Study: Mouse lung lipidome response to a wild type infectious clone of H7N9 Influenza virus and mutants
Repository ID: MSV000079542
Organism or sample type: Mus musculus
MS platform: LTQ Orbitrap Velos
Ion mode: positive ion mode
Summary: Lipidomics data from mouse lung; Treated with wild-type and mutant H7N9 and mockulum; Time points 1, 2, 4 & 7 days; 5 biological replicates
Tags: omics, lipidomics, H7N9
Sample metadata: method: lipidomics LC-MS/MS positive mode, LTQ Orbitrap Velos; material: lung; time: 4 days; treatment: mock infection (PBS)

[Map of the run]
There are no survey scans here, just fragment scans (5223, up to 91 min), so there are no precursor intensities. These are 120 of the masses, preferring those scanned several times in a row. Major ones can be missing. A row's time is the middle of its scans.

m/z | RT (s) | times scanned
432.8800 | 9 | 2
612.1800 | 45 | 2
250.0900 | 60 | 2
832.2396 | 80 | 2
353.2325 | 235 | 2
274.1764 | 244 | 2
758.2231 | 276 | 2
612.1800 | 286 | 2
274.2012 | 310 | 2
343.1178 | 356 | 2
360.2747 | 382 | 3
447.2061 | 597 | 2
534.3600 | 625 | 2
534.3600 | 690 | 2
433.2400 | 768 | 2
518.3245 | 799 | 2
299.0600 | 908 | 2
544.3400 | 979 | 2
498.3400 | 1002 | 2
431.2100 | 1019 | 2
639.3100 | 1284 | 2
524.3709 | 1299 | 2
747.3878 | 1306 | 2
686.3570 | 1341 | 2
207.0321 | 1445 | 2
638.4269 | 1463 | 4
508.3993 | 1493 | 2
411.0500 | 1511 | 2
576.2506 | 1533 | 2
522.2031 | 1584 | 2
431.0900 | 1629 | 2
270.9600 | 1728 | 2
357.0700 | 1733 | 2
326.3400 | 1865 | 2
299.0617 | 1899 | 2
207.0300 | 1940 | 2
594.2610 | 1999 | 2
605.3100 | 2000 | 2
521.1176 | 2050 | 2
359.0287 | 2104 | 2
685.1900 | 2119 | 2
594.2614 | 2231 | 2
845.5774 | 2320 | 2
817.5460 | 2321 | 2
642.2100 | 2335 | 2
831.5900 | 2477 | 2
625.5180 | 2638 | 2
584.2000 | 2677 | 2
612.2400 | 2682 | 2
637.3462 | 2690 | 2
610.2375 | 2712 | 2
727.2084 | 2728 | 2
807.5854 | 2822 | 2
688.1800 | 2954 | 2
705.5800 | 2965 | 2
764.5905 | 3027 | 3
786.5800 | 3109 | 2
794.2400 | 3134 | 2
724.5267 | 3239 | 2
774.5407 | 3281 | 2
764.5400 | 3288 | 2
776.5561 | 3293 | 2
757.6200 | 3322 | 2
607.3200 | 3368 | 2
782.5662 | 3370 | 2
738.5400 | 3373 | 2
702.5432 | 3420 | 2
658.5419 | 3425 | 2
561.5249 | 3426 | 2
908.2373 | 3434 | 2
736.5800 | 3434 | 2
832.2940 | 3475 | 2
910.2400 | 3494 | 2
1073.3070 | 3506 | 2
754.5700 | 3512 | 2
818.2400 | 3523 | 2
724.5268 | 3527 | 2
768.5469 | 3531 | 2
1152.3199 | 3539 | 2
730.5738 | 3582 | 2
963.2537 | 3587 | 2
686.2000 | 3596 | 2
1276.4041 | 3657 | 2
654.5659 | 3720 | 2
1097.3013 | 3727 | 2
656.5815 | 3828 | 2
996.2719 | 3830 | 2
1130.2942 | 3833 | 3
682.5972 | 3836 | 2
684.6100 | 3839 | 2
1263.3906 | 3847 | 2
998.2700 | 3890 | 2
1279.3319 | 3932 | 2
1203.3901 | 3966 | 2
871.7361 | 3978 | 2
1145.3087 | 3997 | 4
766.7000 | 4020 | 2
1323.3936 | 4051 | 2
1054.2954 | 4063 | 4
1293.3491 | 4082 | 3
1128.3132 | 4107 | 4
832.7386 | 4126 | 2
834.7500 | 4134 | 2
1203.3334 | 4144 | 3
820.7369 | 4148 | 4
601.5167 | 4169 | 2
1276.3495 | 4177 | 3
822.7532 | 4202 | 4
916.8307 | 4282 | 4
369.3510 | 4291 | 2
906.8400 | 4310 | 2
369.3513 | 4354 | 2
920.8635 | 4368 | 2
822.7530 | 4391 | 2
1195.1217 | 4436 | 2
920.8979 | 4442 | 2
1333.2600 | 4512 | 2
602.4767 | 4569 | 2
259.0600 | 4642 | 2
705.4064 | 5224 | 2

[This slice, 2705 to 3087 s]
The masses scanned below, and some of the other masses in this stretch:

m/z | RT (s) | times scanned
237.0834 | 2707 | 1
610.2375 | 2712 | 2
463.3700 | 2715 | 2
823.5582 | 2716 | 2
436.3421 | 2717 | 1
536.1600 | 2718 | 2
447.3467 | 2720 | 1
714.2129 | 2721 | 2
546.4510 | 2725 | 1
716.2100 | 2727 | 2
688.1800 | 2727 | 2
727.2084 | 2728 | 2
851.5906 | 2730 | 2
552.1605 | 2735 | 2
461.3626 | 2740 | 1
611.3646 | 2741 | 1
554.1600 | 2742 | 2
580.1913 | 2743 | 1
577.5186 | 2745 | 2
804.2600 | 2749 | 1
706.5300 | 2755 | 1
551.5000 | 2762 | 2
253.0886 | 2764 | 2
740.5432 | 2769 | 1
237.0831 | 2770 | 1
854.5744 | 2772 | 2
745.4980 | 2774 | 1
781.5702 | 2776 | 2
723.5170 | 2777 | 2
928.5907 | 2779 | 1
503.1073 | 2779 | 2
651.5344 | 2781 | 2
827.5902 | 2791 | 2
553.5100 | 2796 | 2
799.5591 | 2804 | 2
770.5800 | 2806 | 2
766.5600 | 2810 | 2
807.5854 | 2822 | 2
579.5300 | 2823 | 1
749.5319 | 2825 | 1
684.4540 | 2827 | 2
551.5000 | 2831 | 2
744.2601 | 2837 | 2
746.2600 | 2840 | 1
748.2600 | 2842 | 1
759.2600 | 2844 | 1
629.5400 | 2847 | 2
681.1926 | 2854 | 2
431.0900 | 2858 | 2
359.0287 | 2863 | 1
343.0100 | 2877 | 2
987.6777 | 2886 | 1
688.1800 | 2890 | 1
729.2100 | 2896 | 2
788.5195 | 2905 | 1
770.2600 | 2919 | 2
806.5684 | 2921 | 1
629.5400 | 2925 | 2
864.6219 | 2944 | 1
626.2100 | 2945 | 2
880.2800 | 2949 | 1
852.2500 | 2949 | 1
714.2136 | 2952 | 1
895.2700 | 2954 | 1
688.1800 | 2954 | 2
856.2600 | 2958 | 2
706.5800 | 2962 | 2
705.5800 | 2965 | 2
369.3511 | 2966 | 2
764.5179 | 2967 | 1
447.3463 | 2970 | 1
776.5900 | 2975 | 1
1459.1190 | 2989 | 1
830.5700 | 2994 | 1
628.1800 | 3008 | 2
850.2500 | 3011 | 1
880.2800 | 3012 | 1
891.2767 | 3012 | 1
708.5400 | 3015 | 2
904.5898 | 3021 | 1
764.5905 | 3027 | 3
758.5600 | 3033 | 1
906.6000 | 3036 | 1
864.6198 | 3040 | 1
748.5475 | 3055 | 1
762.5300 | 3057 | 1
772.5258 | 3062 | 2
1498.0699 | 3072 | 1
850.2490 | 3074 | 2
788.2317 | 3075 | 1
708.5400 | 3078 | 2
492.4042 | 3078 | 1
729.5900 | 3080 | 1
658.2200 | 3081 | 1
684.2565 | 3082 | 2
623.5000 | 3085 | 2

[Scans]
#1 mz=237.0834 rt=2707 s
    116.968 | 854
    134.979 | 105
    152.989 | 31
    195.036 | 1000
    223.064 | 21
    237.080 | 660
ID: Likely inorganic or metal-containing ion. Estimated probability 0.93.

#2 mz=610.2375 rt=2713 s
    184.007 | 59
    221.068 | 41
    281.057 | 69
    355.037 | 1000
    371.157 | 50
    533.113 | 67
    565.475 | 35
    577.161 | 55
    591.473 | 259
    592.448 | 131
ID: Likely siloxane background ion. This scan alone may not settle the call. Estimated probability 0.93.

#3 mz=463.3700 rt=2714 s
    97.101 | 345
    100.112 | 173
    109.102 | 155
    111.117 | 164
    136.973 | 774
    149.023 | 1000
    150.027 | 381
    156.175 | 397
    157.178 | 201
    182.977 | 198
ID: Low-mass fragments fit 156.175 C10H22N+, 111.117 C8H15+, 109.102 C8H13+, 100.112 C6H14N+, 97.101 C7H13+.

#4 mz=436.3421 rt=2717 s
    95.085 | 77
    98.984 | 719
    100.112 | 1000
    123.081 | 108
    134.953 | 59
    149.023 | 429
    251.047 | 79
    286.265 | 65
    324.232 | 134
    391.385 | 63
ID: Low-mass fragments fit 123.081 C8H11O+, 100.112 C6H14N+, 95.085 C7H11+.

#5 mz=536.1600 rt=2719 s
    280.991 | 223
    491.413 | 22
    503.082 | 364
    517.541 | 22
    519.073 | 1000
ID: Likely siloxane background ion. This scan alone may not settle the call. Estimated probability 0.84.

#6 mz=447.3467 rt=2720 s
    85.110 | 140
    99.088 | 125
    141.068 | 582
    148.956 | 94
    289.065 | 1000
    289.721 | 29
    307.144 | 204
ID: Ion formula probably C28H47O4+. This scan alone may not settle the call. Some main peaks are unassigned, so the spectrum may be mixed.

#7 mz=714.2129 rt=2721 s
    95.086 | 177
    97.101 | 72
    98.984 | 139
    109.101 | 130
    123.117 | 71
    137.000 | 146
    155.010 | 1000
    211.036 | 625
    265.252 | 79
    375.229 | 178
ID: Low-mass fragments fit 123.117 C9H15+, 109.101 C8H13+, 97.101 C7H13+, 95.086 C7H11+.

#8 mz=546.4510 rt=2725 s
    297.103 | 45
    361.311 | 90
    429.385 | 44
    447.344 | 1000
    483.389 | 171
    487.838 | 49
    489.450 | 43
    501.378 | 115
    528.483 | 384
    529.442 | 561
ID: Ion formula probably C34H60NO4+. This scan alone may not settle the call.

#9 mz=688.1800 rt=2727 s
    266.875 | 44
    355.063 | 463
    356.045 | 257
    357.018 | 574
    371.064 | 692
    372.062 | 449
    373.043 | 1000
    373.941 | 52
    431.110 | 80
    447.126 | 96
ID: Likely siloxane background ion. This scan alone may not settle the call. Estimated probability 0.93.

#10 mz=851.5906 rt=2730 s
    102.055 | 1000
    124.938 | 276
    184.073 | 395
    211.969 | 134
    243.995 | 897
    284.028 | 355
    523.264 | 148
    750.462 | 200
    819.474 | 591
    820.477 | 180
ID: Low-mass fragments fit 102.055 C4H8NO2+.

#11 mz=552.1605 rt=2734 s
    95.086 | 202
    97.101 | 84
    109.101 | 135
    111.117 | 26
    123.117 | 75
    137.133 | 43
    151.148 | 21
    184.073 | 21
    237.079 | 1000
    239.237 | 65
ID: Low-mass fragments fit 123.117 C9H15+, 109.101 C8H13+, 97.101 C7H13+, 95.086 C7H11+.

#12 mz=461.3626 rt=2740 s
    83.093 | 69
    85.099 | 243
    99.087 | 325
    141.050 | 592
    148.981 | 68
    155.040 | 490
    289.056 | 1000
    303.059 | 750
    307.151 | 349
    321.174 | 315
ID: Ion formula probably C29H49O4+. Another ion of the same compound would help confirm this. Some main peaks are unassigned, so the spectrum may be mixed.

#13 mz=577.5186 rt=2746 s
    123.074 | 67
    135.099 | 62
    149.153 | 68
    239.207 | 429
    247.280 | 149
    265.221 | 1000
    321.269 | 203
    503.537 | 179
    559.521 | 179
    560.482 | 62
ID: Composition C37H69O4+; not identified further. This scan alone may not settle the call.

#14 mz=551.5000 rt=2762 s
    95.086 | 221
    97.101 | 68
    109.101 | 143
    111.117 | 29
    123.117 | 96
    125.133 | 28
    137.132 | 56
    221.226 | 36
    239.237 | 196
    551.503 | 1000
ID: Composition C35H67O4+; not identified further. Estimated probability 1.00. Class: Glycerolipids.
Peaks: 95.086: C7H11+; 97.101: C7H13+; 109.101: C8H13+; 111.117: C8H15+; 123.117: C9H15+; 125.133: C9H17+; 137.132: C10H17+; 221.226: C16H29+; 239.237: C16H31O+; 551.503: C35H67O4+ precursor

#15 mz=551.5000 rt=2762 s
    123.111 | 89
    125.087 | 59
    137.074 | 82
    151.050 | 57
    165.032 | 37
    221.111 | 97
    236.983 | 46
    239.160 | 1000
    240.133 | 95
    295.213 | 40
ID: Composition C35H67O4+; not identified further. This scan alone may not settle the call.

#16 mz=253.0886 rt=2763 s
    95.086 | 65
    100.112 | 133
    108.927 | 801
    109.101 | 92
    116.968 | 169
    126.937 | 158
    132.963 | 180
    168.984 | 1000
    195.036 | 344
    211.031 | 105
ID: Low-mass fragments fit 109.101 C8H13+, 95.086 C7H11+.

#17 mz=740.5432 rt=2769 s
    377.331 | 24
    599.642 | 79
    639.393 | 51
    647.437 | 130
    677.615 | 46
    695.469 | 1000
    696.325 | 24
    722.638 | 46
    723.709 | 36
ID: Ion formula probably C38H79NO10P+. Another ion of the same compound would help confirm this.

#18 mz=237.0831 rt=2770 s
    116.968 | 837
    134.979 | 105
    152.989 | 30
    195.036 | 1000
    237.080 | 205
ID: Likely inorganic or metal-containing ion. Estimated probability 0.93.

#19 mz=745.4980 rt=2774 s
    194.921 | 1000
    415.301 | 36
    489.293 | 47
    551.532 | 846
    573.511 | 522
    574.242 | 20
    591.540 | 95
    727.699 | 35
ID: Ion formula probably C38H75NaO10P+. Estimated probability 0.71. Class: Glycerophospholipids. This scan alone may not settle the call.
Peaks: 489.293: C23H47NaO7P+

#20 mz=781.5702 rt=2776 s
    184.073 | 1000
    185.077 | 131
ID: Tentatively the lipid PS 34:0 (C40H78NO10P, [M+NH4]+). This scan alone may not settle the call. Estimated probability 0.60.
Peaks: 184.073: C5H15NO4P+

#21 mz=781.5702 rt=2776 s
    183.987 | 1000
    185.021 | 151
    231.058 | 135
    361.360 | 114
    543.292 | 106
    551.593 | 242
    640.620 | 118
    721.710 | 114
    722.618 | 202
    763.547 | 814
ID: Ion formula probably C40H82N2O10P+. This scan alone may not settle the call.

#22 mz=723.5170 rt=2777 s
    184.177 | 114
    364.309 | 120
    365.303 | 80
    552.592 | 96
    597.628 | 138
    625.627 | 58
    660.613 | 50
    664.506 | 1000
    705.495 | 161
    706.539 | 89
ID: Ion formula probably C38H76O10P+. Another ion of the same compound would help confirm this. Estimated probability 0.52.

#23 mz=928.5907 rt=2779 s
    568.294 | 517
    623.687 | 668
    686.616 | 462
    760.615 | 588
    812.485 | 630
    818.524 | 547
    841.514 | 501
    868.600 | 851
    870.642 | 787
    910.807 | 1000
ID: Ion formula probably C49H87NO13P+.

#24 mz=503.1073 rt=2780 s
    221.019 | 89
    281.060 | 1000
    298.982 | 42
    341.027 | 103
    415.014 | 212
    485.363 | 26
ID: Likely siloxane background ion. This scan alone may not settle the call. Estimated probability 0.93.

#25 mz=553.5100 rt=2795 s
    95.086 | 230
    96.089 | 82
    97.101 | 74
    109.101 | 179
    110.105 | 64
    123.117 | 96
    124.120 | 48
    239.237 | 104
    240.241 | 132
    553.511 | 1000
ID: Low-mass fragments fit 123.117 C9H15+, 109.101 C8H13+, 97.101 C7H13+, 95.086 C7H11+.

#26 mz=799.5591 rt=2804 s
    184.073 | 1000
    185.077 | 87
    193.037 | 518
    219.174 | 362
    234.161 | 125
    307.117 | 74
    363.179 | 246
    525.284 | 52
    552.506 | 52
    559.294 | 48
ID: Ion formula probably C43H80N2O9P+. Another ion of the same compound would help confirm this. Estimated probability 0.75.
Peaks: 184.073: C5H15NO4P+; 193.037: C5H10N2O4P+; 219.174: C15H23O+; 307.117: C16H19O6+

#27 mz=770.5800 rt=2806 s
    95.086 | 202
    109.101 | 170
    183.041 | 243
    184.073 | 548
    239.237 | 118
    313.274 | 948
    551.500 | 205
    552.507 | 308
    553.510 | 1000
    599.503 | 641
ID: Low-mass fragments fit 109.101 C8H13+, 95.086 C7H11+.

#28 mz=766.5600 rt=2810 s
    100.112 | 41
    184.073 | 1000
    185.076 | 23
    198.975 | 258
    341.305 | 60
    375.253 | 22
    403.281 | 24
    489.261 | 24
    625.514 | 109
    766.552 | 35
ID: Ion formula probably C40H81NO10P+. This scan alone may not settle the call. Estimated probability 0.72.
Peaks: 184.073: C5H15NO4P+; 341.305: C21H41O3+; 625.514: C34H74O7P+; 766.552: C40H81NO10P+ precursor

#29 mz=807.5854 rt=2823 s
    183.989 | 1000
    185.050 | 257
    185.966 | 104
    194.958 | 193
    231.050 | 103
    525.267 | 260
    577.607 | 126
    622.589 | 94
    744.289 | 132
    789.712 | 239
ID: Likely the lipid PC 34:2;O2 (C42H80NO10P, [M+NH4]+). This scan alone may not settle the call. Estimated probability 0.74.
Peaks: 231.050: C9H11O7+

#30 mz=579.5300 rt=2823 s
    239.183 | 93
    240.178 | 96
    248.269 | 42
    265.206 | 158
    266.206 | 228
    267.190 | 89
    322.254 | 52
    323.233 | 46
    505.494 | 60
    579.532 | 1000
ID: Not annotated.

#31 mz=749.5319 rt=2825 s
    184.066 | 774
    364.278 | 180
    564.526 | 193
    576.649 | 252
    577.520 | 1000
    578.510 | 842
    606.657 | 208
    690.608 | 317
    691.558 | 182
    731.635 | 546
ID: Ion formula probably C40H78O10P+. This scan alone may not settle the call.

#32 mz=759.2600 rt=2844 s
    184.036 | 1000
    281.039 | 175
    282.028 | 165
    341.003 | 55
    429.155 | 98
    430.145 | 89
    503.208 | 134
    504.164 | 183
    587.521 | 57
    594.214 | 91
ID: Candidate ion formulas, none certain: C28H49N4O16P2+ 0.12.

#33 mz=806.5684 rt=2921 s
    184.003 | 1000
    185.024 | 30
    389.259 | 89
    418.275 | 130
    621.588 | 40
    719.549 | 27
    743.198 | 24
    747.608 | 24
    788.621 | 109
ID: Likely the lipid PC 38:6 (C46H80NO8P, [M+H]+). Estimated probability 0.73.
Peaks: 418.275: C28H36NO2+

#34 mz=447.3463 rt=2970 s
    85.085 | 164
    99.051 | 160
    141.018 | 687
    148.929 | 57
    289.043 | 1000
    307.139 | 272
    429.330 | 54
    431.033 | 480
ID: Ion formula probably C28H47O4+. Some main peaks are unassigned, so the spectrum may be mixed.

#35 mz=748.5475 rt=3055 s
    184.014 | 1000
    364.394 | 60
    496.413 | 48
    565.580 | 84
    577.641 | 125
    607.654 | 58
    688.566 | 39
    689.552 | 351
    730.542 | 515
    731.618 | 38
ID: Candidate ion formulas, none certain: C40H79NO9P+ 0.70. If right, neutral C40H78NO9P, [M+H]+. Assuming C40H79NO9P+: fragment formulas: 730.542 C40H77NO8P+, 689.552 C39H78O7P+, 496.413 C26H59NO5P+, 364.394 C25H50N+.

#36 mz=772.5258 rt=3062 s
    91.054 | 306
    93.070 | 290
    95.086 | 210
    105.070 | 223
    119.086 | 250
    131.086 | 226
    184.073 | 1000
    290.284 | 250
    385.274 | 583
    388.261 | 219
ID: Composition C45H75NO7P+; not identified further. Estimated probability 0.99. Class: Glycerophospholipids.
Peaks: 91.054: C7H7+; 93.070: C7H9+; 95.086: C7H11+; 105.070: C8H9+; 119.086: C9H11+; 131.086: C10H11+; 184.073: C5H15NO4P+; 290.284: C20H36N+; 385.274: C25H37O3+; 388.261: C20H39NO4P+

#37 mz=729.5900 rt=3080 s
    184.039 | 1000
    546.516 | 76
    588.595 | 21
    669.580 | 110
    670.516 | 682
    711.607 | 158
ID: Ion formula probably C41H82N2O6P+. Estimated probability 0.56.
Peaks: 184.039: C11H6NO2+; 670.516: C38H73NO6P+ loss of C3H9N

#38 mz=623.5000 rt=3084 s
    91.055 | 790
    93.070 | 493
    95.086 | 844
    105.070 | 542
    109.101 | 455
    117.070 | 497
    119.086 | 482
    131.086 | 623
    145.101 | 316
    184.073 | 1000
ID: Formula only (level 4): ion C41H67O4+; adduct uncertain.
Peaks: 91.055: C7H7+; 93.070: C7H9+; 95.086: C7H11+; 105.070: C8H9+; 109.101: C8H13+; 117.070: C9H9+; 119.086: C9H11+; 131.086: C10H11+; 145.101: C11H13+

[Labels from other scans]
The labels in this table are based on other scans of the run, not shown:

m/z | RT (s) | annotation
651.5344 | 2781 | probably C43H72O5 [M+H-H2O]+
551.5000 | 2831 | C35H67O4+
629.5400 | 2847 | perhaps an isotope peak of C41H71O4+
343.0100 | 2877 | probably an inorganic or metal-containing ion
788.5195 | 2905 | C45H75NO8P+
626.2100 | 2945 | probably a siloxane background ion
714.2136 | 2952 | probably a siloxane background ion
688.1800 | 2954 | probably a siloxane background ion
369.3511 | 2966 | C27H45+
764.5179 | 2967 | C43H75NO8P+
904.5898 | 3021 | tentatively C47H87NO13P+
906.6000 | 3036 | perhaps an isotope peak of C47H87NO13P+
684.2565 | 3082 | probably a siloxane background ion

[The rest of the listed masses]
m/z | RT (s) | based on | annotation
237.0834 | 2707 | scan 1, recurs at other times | probably an inorganic or metal-containing ion (perhaps background, or a peak's tail)
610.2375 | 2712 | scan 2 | probably a siloxane background ion
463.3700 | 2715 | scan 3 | no label
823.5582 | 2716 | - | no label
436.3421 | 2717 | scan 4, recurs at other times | no label (perhaps background, or a peak's tail)
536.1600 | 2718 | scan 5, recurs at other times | probably a siloxane background ion (perhaps background, or a peak's tail)
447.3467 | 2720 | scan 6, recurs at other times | tentatively C28H47O4+ (the spectrum may be mixed) (perhaps background, or a peak's tail)
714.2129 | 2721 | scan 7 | no label
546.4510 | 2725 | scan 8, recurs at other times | tentatively C34H60NO4+ (perhaps background, or a peak's tail)
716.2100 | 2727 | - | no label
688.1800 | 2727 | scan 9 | probably a siloxane background ion
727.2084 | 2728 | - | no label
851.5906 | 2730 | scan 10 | no label
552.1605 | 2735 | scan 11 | no label
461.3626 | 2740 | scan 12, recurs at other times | tentatively C29H49O4+ (the spectrum may be mixed) (perhaps background, or a peak's tail)
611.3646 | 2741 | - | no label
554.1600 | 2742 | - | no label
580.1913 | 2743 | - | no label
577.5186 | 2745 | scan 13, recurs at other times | probably C37H69O4+ (perhaps background, or a peak's tail)
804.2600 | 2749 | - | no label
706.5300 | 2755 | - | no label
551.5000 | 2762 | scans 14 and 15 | C35H67O4+
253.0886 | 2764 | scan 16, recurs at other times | no label (perhaps background, or a peak's tail)
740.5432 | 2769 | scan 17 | tentatively C38H79NO10P+
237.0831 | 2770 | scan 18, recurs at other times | probably an inorganic or metal-containing ion (perhaps background, or a peak's tail)
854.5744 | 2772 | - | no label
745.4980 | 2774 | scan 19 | tentatively C38H75NaO10P+
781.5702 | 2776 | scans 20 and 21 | tentatively PS 34:0, C40H78NO10P [M+NH4]+
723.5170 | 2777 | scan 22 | tentatively C38H76O10P+
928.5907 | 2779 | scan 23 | tentatively C49H87NO13P+
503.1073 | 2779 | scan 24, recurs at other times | probably a siloxane background ion (perhaps background, or a peak's tail)
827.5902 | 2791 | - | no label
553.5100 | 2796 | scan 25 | no label
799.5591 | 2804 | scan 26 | tentatively C43H80N2O9P+
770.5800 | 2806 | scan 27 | no label
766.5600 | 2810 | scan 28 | tentatively C40H81NO10P+
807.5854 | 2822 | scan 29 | likely PC 34:2;O2, C42H80NO10P [M+NH4]+
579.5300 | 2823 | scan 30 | no label
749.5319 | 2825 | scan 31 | tentatively C40H78O10P+
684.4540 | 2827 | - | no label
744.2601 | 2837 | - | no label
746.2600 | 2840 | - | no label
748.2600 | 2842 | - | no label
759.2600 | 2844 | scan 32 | no label
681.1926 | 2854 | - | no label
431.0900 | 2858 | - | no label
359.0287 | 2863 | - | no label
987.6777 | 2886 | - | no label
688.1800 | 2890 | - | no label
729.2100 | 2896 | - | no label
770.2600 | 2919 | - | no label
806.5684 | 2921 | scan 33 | likely PC 38:6, C46H80NO8P [M+H]+
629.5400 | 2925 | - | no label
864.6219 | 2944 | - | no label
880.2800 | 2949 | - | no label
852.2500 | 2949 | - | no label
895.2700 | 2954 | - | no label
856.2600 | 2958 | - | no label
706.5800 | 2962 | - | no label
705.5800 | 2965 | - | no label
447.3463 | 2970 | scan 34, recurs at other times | tentatively C28H47O4+ (the spectrum may be mixed) (perhaps background, or a peak's tail)
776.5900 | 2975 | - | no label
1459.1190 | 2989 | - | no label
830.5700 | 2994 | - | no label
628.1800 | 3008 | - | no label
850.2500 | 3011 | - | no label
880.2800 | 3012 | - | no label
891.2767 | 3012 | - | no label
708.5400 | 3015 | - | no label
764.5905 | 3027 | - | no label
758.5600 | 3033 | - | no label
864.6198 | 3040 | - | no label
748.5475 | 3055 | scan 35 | no label
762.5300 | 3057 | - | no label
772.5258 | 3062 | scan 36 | C45H75NO7P+
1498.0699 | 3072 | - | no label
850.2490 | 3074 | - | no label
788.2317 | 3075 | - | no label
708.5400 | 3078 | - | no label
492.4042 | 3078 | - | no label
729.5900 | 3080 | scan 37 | tentatively C41H82N2O6P+
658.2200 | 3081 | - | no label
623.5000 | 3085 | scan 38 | C41H67O4+